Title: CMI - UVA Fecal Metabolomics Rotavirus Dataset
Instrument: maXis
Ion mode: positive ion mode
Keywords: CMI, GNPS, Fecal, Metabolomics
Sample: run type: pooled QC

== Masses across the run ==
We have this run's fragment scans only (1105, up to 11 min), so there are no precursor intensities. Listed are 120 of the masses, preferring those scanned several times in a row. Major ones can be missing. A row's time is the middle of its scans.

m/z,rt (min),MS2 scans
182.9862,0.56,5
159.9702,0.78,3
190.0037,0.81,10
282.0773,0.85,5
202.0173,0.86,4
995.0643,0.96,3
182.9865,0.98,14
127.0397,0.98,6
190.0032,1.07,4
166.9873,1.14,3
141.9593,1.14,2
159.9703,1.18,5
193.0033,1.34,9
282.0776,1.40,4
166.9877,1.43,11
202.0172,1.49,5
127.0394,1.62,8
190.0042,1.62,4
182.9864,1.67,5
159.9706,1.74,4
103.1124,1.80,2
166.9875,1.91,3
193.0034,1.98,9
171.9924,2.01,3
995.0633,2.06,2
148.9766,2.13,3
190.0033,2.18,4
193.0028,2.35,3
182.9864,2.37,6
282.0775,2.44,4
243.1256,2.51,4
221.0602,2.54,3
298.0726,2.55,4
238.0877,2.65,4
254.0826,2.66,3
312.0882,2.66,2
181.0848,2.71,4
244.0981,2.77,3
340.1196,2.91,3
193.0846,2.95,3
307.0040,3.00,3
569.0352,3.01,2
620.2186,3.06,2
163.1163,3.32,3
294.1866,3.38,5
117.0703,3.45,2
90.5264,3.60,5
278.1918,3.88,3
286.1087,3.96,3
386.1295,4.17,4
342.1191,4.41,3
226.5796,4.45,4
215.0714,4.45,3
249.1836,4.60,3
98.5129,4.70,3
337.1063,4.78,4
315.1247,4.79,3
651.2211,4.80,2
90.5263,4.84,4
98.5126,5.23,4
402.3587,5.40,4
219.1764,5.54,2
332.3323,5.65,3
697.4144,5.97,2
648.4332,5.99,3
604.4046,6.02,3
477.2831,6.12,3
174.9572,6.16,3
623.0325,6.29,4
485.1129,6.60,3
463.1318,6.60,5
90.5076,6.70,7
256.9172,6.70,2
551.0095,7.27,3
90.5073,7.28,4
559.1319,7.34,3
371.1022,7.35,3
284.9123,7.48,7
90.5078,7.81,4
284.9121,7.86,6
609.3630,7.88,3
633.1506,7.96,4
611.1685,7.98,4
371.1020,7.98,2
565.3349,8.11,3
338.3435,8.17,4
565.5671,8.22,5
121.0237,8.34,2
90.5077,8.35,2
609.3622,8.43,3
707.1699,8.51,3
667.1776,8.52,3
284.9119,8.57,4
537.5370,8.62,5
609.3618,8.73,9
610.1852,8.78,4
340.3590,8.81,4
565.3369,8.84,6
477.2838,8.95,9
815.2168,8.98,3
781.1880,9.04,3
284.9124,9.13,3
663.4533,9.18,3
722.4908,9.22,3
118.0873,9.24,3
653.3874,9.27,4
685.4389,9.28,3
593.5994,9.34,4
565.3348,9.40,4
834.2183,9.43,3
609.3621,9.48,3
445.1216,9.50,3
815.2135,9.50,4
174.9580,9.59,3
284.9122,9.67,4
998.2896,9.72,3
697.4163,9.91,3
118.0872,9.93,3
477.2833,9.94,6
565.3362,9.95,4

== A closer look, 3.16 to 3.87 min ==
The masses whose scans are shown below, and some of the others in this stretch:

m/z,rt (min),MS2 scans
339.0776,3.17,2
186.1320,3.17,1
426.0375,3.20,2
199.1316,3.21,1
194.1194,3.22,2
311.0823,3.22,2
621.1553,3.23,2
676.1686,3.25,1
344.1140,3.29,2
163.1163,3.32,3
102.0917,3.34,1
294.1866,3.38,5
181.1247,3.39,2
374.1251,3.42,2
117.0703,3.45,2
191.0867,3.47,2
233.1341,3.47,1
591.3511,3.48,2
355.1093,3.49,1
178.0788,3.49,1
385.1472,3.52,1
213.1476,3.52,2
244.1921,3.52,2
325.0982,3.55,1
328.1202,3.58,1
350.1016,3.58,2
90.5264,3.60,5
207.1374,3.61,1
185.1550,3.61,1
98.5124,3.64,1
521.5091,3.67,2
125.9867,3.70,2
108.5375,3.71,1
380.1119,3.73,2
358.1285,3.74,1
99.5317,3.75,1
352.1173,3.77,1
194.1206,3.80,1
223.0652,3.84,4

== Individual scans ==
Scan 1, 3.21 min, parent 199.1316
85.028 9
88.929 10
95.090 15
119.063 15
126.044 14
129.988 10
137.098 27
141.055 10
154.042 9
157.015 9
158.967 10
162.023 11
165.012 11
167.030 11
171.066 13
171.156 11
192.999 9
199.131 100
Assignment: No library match. No confident formula.

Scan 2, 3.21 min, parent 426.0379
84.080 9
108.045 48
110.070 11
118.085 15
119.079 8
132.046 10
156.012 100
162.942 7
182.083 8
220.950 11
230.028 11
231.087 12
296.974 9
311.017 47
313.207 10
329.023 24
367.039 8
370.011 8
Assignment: Ion C15H16N5O4S3+, likely [M+H]+ of C15H15N5O4S3; structure open. A better scan would help confirm this. Confidence 0.93.
Fragment ions:
  m/z 108.045 C6H6NO+
  m/z 132.046 C8H6NO+
  m/z 156.012 C6H6NO2S+
  m/z 230.028 C12H8NO2S+ (loss of C3H8N4O2S2)
  m/z 231.087 C11H11N4O2+ (loss of C4H5NO2S3)
  m/z 296.974 C9H5N4O4S2+ (loss of C6H11NS)
  m/z 311.017 C12H11N2O4S2+ (loss of C3H5N3S)
  m/z 329.023 C13H15NO3S3+•
  m/z 370.011 C12H12N5O3S3+ (loss of C3H4O)
Possible structures for C15H15N5O4S3 [M+H]+ (probability):
  0.20 Cc1nnc(NS(=O)(=O)c2ccc(NS(=O)(=O)c3ccc(N)cc3)cc2)s1 (in silico)
  0.80 other

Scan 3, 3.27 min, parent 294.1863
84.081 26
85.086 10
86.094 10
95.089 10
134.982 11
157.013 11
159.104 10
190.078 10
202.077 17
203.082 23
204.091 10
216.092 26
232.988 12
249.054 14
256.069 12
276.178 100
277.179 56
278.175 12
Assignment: Tentative composition C20H24NO+. Some main peaks are unassigned, so the spectrum may be mixed.

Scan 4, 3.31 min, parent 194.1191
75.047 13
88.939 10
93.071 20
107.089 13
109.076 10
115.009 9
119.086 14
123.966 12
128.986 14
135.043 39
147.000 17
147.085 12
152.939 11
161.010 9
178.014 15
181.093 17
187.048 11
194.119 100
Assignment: Tentative composition C11H16NO2+. A better scan would help confirm this.

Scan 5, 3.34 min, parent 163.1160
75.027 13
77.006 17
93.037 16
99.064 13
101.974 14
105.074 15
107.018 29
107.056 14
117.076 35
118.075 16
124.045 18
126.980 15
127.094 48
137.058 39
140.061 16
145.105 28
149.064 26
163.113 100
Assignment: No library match. No confident formula. Losses from the precursor: H2O to 145.105, 2 H2O to 127.094.

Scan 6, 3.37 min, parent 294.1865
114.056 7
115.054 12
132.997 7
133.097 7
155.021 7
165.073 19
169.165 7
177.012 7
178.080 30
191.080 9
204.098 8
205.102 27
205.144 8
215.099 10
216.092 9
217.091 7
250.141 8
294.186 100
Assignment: Tentative composition C20H24NO+.

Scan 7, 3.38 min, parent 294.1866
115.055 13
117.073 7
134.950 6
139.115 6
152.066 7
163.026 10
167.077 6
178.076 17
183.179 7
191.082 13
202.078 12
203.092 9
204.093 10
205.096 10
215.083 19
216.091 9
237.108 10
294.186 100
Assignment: Tentative composition C20H24NO+.

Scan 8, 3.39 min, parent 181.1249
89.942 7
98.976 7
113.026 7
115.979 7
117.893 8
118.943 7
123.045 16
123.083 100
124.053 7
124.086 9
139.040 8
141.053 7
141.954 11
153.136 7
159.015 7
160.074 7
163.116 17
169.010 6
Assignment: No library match. No confident formula.

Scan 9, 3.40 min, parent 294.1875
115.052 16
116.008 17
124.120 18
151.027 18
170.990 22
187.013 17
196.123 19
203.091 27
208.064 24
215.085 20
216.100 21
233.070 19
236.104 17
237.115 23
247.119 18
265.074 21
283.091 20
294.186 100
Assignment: Tentative composition C20H24NO+. A better scan would help confirm this. Some main peaks are unassigned, so the spectrum may be mixed.

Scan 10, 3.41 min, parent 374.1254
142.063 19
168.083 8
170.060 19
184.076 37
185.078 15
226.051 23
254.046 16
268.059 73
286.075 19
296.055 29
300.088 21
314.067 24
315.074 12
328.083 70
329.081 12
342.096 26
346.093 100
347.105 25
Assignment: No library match. No confident formula. Losses from the precursor: C2H4 to 346.093, C2H6O to 328.083.

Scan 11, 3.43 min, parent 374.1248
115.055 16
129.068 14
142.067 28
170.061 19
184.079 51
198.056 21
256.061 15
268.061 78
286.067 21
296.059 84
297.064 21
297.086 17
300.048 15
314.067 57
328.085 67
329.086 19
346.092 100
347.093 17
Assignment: Tentative composition C19H20NO7+.

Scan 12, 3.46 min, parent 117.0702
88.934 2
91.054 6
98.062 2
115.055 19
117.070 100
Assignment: Ion formula C9H9+; adduct and structure open. A better scan would help confirm this.

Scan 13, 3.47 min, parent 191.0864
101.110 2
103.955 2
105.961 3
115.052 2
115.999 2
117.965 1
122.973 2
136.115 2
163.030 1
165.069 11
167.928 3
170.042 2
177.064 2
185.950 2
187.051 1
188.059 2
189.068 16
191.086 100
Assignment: Tentative composition C15H11+. Possibly formed in the source.

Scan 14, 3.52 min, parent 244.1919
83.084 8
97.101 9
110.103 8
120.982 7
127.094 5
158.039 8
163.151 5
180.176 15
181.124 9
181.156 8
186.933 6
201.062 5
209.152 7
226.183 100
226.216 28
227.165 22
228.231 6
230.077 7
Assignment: Ion formula C13H26NO3+; adduct and structure open.

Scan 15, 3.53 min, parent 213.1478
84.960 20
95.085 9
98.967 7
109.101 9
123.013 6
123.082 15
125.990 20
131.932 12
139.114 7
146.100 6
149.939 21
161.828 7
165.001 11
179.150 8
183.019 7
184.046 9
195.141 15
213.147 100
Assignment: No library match. No confident formula.

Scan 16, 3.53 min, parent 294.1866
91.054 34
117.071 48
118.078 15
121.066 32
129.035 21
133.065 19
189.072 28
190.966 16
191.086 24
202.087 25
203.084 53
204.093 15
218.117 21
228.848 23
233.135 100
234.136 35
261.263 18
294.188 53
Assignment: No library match. No confident formula.

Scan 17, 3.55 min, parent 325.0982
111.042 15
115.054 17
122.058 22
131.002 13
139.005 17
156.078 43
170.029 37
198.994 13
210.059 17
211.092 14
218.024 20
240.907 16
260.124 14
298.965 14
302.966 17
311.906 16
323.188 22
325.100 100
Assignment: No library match. No confident formula.

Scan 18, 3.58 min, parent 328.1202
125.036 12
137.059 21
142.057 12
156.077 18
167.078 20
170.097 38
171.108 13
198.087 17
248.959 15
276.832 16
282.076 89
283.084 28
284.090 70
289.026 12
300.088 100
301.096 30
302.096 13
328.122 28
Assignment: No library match. No confident formula. Losses from the precursor: C2H4 to 300.088.

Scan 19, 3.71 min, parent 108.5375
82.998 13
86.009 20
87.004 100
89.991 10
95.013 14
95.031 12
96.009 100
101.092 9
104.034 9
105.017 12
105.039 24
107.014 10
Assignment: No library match. No confident formula.

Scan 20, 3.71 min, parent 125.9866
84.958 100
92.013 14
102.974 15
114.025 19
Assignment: Reads as inorganic or metal-containing ion. A better scan would help confirm this. Confidence 0.77.

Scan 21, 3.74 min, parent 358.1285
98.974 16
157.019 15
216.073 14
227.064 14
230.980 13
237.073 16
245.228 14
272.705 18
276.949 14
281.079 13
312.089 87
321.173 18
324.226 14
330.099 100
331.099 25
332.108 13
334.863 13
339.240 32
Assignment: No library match. No confident formula.

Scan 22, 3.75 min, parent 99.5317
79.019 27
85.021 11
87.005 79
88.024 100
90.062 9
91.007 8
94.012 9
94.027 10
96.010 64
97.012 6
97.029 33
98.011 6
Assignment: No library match. No confident formula.

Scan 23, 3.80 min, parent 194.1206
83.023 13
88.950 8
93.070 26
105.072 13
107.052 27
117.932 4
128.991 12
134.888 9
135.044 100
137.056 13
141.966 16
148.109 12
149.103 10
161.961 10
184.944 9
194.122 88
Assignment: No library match. No confident formula.

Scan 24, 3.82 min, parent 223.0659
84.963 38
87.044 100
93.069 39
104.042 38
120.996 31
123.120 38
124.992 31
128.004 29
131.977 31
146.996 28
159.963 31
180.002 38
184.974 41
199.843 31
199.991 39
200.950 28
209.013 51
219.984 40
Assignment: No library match. No confident formula.

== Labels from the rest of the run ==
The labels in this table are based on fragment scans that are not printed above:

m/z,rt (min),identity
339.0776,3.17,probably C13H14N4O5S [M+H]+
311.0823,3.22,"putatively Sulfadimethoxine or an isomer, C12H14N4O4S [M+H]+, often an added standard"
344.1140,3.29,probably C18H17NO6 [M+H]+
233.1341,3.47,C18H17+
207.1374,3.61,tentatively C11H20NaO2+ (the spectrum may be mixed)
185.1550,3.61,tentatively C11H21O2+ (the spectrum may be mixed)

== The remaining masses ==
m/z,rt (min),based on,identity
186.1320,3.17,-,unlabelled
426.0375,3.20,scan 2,probably C15H15N5O4S3 [M+H]+
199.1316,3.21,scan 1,unlabelled
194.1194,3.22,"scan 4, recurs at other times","tentatively C11H16NO2+ (perhaps background, or a peak's tail)"
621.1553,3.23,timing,"probably [2M+H]+ of the molecule that gives 311.0823 (putatively Sulfadimethoxine or an isomer), often an added standard"
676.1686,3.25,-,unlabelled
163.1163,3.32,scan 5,unlabelled
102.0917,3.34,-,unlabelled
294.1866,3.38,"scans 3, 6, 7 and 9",tentatively C20H24NO+ (the spectrum may be mixed)
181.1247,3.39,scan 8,unlabelled
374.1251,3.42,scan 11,tentatively C19H20NO7+
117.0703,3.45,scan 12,probably C9H9+
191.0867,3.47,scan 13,tentatively C15H11+
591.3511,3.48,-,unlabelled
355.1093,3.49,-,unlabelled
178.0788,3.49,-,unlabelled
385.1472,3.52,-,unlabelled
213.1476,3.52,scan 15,unlabelled
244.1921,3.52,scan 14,probably C13H26NO3+
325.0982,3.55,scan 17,unlabelled
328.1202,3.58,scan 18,unlabelled
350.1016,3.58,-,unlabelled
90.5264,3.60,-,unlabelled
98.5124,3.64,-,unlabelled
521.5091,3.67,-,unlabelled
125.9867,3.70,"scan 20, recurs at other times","probably an inorganic or metal-containing ion (perhaps background, or a peak's tail)"
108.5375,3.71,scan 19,unlabelled
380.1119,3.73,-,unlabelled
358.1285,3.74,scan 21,unlabelled
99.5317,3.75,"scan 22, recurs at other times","unlabelled (perhaps background, or a peak's tail)"
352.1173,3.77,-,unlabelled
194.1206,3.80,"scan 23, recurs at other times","unlabelled (perhaps background, or a peak's tail)"
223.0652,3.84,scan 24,unlabelled

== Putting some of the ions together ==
- At 3.22 min, 2 masses probably come from one molecule, putatively Sulfadimethoxine or an isomer (C12H14N4O4S), often an added standard: 311.0823 [M+H]+ and 621.1553 [2M+H]+.